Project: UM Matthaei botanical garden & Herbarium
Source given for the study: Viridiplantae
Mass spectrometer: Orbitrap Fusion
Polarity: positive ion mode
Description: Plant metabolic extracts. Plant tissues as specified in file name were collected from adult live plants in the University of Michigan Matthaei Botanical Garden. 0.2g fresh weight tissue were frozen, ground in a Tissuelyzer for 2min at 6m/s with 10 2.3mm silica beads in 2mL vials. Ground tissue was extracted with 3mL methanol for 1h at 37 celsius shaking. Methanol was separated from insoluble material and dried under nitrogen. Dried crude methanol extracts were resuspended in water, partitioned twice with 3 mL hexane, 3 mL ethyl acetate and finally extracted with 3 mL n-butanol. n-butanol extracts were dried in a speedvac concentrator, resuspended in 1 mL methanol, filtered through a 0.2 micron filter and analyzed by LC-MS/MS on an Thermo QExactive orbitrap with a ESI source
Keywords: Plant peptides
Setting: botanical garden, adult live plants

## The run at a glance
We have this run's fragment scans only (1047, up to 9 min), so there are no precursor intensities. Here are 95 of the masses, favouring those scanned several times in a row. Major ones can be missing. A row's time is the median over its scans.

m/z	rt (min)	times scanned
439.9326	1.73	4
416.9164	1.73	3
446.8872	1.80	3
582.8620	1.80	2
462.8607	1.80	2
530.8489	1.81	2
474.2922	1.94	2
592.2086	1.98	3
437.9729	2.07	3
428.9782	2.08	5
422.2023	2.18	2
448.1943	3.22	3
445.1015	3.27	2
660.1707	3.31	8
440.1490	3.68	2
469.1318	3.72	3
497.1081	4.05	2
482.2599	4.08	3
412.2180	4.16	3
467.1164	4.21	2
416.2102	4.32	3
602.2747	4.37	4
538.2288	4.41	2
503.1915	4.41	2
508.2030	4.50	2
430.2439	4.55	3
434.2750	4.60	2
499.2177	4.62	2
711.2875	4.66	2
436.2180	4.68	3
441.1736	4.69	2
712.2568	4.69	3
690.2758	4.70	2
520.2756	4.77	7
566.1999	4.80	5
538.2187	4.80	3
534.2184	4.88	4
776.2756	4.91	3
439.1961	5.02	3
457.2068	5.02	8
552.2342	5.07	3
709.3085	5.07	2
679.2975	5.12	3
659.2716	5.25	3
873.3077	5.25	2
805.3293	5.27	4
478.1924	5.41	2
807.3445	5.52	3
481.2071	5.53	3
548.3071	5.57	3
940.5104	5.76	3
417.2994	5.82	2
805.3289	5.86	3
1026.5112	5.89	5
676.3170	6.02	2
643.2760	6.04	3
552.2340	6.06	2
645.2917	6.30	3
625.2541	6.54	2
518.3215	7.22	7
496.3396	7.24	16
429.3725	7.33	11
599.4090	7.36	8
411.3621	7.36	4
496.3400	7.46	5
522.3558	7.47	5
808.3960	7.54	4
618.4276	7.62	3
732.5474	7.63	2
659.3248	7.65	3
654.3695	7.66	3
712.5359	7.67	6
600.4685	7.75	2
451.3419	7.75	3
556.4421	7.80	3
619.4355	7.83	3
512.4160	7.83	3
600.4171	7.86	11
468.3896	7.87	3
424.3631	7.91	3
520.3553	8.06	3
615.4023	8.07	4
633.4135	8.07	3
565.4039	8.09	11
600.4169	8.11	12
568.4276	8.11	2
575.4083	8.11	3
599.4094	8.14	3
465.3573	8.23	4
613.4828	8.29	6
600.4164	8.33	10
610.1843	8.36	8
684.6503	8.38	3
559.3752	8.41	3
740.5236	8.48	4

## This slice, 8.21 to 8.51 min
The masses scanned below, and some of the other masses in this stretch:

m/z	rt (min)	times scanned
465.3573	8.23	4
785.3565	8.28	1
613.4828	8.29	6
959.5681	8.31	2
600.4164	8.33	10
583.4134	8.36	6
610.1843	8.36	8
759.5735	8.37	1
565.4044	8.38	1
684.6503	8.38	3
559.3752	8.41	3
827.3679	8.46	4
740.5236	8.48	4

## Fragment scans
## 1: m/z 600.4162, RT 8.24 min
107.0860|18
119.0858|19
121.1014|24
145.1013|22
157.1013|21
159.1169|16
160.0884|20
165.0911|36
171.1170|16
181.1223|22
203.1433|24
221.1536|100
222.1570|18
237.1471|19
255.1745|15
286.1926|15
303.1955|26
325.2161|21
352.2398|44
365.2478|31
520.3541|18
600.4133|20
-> By mass alone: 171.1170 C13H15+, 159.1169 C12H15+, 157.1013 C12H13+, 145.1013 C11H13+, 121.1014 C9H13+, 119.0858 C9H11+, 107.0860 C8H11+. Formula: undetermined. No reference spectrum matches.

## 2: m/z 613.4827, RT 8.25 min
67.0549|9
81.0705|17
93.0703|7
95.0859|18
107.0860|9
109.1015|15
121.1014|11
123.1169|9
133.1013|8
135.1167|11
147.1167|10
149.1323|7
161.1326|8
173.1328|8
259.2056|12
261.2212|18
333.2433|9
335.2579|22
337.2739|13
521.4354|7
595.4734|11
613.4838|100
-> Composition C39H65O5+; not identified further. Likely class: Glycerolipids.
Peaks: 613.4838: C39H65O5+ precursor; 595.4734: C39H63O4+ loss of H2O; 521.4354: C36H57O2+ loss of C3H8O3; 337.2739: C21H37O3+; 335.2579: C21H35O3+; 333.2433: C21H33O3+; 261.2212: C18H29O+; 259.2056: C18H27O+; 173.1328: C13H17+; 161.1326: C12H17+; 149.1323: C11H17+; 147.1167: C11H15+; 135.1167: C10H15+; 133.1013: C10H13+; 123.1169: C9H15+; 121.1014: C9H13+; 109.1015: C8H13+; 107.0860: C8H11+; 95.0859: C7H11+; 93.0703: C7H9+; 81.0705: C6H9+; 67.0549: C5H7+

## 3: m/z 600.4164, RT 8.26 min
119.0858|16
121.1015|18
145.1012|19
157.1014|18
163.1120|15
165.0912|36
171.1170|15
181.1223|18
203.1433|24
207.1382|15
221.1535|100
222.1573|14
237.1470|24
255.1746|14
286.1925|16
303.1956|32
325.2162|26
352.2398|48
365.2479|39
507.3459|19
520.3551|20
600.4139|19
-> By mass alone: 171.1170 C13H15+, 163.1120 C11H15O+, 157.1014 C12H13+, 145.1012 C11H13+, 121.1015 C9H13+, 119.0858 C9H11+. Formula: undetermined. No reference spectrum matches.

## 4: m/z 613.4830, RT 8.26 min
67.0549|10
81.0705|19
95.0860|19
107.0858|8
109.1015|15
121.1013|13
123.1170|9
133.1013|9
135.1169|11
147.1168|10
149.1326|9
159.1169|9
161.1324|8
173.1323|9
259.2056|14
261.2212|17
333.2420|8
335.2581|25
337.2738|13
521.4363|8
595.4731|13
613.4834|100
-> Composition C39H65O5+; not identified further. Likely class: Glycerolipids.
Peaks: 613.4834: C39H65O5+ precursor; 595.4731: C39H63O4+ loss of H2O; 521.4363: C36H57O2+ loss of C3H8O3; 337.2738: C21H37O3+; 335.2581: C21H35O3+; 333.2420: C21H33O3+; 261.2212: C18H29O+; 259.2056: C18H27O+; 173.1323: C13H17+; 161.1324: C12H17+; 159.1169: C12H15+; 149.1326: C11H17+; 147.1168: C11H15+; 135.1169: C10H15+; 133.1013: C10H13+; 123.1170: C9H15+; 121.1013: C9H13+; 109.1015: C8H13+; 107.0858: C8H11+; 95.0860: C7H11+; 81.0705: C6H9+; 67.0549: C5H7+

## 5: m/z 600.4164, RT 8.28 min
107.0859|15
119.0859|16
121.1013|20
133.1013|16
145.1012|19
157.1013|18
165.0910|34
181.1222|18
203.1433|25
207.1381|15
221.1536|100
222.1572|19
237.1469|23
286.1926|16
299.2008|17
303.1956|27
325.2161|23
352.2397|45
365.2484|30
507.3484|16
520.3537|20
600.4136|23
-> By mass alone: 157.1013 C12H13+, 145.1012 C11H13+, 133.1013 C10H13+, 121.1013 C9H13+, 119.0859 C9H11+, 107.0859 C8H11+. Formula: undetermined. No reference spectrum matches.

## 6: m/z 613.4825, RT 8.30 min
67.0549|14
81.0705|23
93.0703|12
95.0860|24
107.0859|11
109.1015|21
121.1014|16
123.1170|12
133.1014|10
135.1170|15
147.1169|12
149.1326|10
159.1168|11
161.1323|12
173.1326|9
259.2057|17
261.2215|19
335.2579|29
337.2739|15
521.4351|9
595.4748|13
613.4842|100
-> Composition C39H65O5+; not identified further. Likely class: Glycerolipids.
Peaks: 613.4842: C39H65O5+ precursor; 595.4748: C39H63O4+ loss of H2O; 521.4351: C36H57O2+ loss of C3H8O3; 337.2739: C21H37O3+; 335.2579: C21H35O3+; 261.2215: C18H29O+; 259.2057: C18H27O+; 173.1326: C13H17+; 161.1323: C12H17+; 159.1168: C12H15+; 149.1326: C11H17+; 147.1169: C11H15+; 135.1170: C10H15+; 133.1014: C10H13+; 123.1170: C9H15+; 121.1014: C9H13+; 109.1015: C8H13+; 107.0859: C8H11+; 95.0860: C7H11+; 93.0703: C7H9+; 81.0705: C6H9+; 67.0549: C5H7+

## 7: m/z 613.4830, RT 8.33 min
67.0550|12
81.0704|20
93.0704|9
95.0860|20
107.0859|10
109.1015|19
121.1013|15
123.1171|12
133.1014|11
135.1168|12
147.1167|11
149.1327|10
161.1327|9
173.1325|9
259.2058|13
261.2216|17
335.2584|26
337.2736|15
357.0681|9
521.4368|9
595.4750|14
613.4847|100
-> Composition C39H65O5+; not identified further. Likely class: Glycerolipids.
Peaks: 613.4847: C39H65O5+ precursor; 595.4750: C39H63O4+ loss of H2O; 521.4368: C36H57O2+ loss of C3H8O3; 337.2736: C21H37O3+; 335.2584: C21H35O3+; 261.2216: C18H29O+; 259.2058: C18H27O+; 173.1325: C13H17+; 161.1327: C12H17+; 149.1327: C11H17+; 147.1167: C11H15+; 135.1168: C10H15+; 133.1014: C10H13+; 123.1171: C9H15+; 121.1013: C9H13+; 109.1015: C8H13+; 107.0859: C8H11+; 95.0860: C7H11+; 93.0704: C7H9+; 81.0704: C6H9+; 67.0550: C5H7+

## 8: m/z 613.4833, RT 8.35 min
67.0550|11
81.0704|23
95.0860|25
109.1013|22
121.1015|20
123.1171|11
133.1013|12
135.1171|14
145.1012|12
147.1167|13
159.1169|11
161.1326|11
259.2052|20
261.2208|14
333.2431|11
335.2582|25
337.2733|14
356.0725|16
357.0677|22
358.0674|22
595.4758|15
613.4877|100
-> Best formula C39H64O5 as [M+H]+; not identified further.
Peaks: 613.4877: C39H65O5+ precursor; 337.2733: C21H37O3+; 335.2582: C21H35O3+; 333.2431: C21H33O3+; 261.2208: C18H29O+; 259.2052: C18H27O+; 161.1326: C12H17+; 159.1169: C12H15+; 147.1167: C11H15+; 145.1012: C11H13+; 135.1171: C10H15+; 133.1013: C10H13+; 123.1171: C9H15+; 121.1015: C9H13+; 109.1013: C8H13+; 95.0860: C7H11+; 81.0704: C6H9+; 67.0550: C5H7+

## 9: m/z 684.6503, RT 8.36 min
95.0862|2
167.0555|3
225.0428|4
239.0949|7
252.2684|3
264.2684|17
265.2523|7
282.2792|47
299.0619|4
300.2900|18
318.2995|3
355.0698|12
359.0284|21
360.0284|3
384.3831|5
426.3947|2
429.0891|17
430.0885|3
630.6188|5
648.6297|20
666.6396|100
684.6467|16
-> Likely formula C42H85NO5 ([M+H]+, ion C42H86NO5+).
Peaks: 684.6467: C42H86NO5+ precursor; 666.6396: C42H84NO4+ loss of H2O; 648.6297: C42H82NO3+ loss of 2 H2O; 630.6188: C42H80NO2+ loss of 3 H2O; 384.3831: C24H50NO2+; 300.2900: C18H38NO2+; 282.2792: C18H36NO+; 265.2523: C18H33O+; 264.2684: C18H34N+

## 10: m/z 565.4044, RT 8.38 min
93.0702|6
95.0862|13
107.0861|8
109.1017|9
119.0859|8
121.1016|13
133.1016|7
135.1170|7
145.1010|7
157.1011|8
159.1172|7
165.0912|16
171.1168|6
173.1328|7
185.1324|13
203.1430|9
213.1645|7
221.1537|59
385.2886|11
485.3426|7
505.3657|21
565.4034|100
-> Composition C40H53O2+; not identified further. Likely class: Prenol lipids.
Chance of each structure for C40H52O2 [M+H]+: Alloxanthin, CC(C#CC1=C(C)CC(O)CC1(C)C)=CC=CC(C)=CC=CC=C(C)C=CC=C(C)C#CC1=C(C)CC(O)CC1(C)C (0.07); CC(C#CC1=C(C)C=CCC1(C)C)=CC=CC(C)=CC=CC=C(C)C=CC=C(C)C=CC12OC(CC1(C)C)CC2(C)O (in silico) (0.03); something else (0.90)
Peaks: 565.4034: C40H53O2+ precursor; 485.3426: C34H45O2+ loss of C6H8; 385.2886: C29H37+; 221.1537: C14H21O2+; 213.1645: C16H21+; 203.1430: C14H19O+; 185.1324: C14H17+; 173.1328: C13H17+; 171.1168: C13H15+; 165.0912: C10H13O2+; 159.1172: C12H15+; 157.1011: C12H13+; 145.1010: C11H13+; 135.1170: C10H15+; 133.1016: C10H13+; 121.1016: C9H13+; 119.0859: C9H11+; 109.1017: C8H13+; 107.0861: C8H11+; 95.0862: C7H11+; 93.0702: C7H9+

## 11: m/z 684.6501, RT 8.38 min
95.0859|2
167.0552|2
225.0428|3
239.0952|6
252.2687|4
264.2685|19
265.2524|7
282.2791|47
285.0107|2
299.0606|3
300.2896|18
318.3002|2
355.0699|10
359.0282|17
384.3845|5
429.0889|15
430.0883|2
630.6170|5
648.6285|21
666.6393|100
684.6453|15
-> Likely formula C42H85NO5 ([M+H]+, ion C42H86NO5+).
Peaks: 684.6453: C42H86NO5+ precursor; 666.6393: C42H84NO4+ loss of H2O; 648.6285: C42H82NO3+ loss of 2 H2O; 630.6170: C42H80NO2+ loss of 3 H2O; 384.3845: C24H50NO2+; 300.2896: C18H38NO2+; 282.2791: C18H36NO+; 265.2524: C18H33O+; 264.2685: C18H34N+

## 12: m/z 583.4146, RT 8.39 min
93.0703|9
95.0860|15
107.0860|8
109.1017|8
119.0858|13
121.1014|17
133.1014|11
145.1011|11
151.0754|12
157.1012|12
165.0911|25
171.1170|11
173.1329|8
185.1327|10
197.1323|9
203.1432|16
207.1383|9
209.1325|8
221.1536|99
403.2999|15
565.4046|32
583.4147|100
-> Composition C40H55O3+; not identified further. Likely class: Prenol lipids.
Peaks: 583.4147: C40H55O3+ precursor; 565.4046: C40H53O2+ loss of H2O; 403.2999: C29H39O+; 221.1536: C14H21O2+; 209.1325: C16H17+; 207.1383: C13H19O2+; 203.1432: C14H19O+; 197.1323: C15H17+; 185.1327: C14H17+; 173.1329: C13H17+; 171.1170: C13H15+; 165.0911: C10H13O2+; 157.1012: C12H13+; 151.0754: C9H11O2+; 145.1011: C11H13+; 133.1014: C10H13+; 121.1014: C9H13+; 119.0858: C9H11+; 109.1017: C8H13+; 107.0860: C8H11+; 95.0860: C7H11+; 93.0703: C7H9+

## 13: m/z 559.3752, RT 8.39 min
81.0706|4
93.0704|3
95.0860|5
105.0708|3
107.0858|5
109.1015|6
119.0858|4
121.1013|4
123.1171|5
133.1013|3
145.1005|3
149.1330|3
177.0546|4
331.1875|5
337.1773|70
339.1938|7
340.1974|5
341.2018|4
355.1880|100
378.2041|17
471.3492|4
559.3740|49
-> Likely formula C35H52O4 ([M+Na]+, ion C35H52NaO4+). Likely class: Prenol lipids.
Peaks: 559.3740: C35H52NaO4+ precursor; 355.1880: C20H28NaO4+; 339.1938: C20H28NaO3+; 337.1773: C20H26NaO3+; 331.1875: C18H28NaO4+; 123.1171: C9H15+; 119.0858: C9H11+; 109.1015: C8H13+; 107.0858: C8H11+; 95.0860: C7H11+

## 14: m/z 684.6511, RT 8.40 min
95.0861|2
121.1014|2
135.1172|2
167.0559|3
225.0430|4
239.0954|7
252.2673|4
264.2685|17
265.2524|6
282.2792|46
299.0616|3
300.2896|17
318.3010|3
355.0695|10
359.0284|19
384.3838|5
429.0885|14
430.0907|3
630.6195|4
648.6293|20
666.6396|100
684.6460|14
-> Likely formula C42H85NO5 ([M+H]+, ion C42H86NO5+).
Peaks: 684.6460: C42H86NO5+ precursor; 666.6396: C42H84NO4+ loss of H2O; 648.6293: C42H82NO3+ loss of 2 H2O; 630.6195: C42H80NO2+ loss of 3 H2O; 384.3838: C24H50NO2+; 300.2896: C18H38NO2+; 282.2792: C18H36NO+; 265.2524: C18H33O+; 264.2685: C18H34N+

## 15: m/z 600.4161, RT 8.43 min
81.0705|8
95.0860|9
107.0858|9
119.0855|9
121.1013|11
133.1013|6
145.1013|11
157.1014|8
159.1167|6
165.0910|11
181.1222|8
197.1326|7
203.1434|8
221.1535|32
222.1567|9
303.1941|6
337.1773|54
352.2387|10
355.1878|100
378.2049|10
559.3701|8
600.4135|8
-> By mass alone: 159.1167 C12H15+, 157.1014 C12H13+, 145.1013 C11H13+, 133.1013 C10H13+, 121.1013 C9H13+, 119.0855 C9H11+, 107.0858 C8H11+, 95.0860 C7H11+, 81.0705 C6H9+. Formula: undetermined. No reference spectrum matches.

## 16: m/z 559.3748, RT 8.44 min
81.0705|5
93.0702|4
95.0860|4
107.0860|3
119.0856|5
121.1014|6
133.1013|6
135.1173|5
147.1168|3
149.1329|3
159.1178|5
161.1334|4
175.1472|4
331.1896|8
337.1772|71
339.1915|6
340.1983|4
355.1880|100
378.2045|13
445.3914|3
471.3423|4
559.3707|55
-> Candidate ion formulas, none certain: C32H51N2O6+ 0.66. Assuming C32H51N2O6+: fragments: 355.1880 C17H27N2O6+, 339.1915 C17H27N2O5+, 337.1772 C17H25N2O5+, 331.1896 C20H27O4+, 159.1178 C12H15+, 135.1173 C10H15+, 133.1013 C10H13+, 121.1014 C9H13+, 119.0856 C9H11+, 81.0705 C6H9+. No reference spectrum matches.

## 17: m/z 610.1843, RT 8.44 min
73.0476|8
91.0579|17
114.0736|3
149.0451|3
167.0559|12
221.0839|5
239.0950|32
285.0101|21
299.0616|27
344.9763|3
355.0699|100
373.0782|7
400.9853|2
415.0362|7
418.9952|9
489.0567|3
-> Reads as siloxane background ion.

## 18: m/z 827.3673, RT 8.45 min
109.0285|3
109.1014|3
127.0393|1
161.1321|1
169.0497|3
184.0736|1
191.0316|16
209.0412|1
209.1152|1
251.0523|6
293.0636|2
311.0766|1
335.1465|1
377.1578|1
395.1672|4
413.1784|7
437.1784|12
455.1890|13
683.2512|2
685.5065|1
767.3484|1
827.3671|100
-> Likely formula C38H60O18 ([M+Na]+, ion C38H60NaO18+).
Peaks: 827.3671: C38H60NaO18+ precursor; 767.3484: C36H56NaO16+ loss of C2H4O2; 683.2512: C30H44NaO16+; 455.1890: C20H32NaO10+; 437.1784: C20H30NaO9+; 413.1784: C18H30NaO9+; 395.1672: C18H28NaO8+; 377.1578: C18H26NaO7+; 335.1465: C16H24NaO6+; 293.0636: C12H14NaO7+; 251.0523: C10H12NaO6+; 209.1152: C10H18NaO3+; 191.0316: C8H8NaO4+; 169.0497: C8H9O4+; 127.0393: C6H7O3+; 109.1014: C8H13+; 109.0285: C6H5O2+

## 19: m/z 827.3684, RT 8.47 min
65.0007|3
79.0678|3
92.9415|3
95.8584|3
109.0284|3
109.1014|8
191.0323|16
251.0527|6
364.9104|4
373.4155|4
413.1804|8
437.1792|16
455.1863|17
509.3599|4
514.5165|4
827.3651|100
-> Likely formula C38H60O18 ([M+Na]+, ion C38H60NaO18+).
Peaks: 827.3651: C38H60NaO18+ precursor; 509.3599: C31H50NaO4+; 437.1792: C20H30NaO9+; 251.0527: C10H12NaO6+; 191.0323: C8H8NaO4+; 109.1014: C8H13+; 109.0284: C6H5O2+; 65.0007: C2H2NaO+

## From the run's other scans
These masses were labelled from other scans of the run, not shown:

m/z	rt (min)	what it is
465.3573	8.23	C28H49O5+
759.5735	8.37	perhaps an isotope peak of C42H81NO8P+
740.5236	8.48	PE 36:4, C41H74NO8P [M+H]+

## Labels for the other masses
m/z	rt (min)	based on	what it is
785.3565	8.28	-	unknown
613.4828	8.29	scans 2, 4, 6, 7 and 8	probably C39H64O5 [M+H]+
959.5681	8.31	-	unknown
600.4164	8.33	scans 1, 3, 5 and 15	unknown
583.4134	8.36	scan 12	C40H55O3+
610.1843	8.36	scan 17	probably a siloxane background ion
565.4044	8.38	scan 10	C40H53O2+
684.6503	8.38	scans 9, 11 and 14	probably C42H85NO5 [M+H]+
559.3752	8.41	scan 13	probably C35H52O4 [M+Na]+
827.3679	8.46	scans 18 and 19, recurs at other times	probably C38H60O18 [M+Na]+ (perhaps background, or a peak's tail)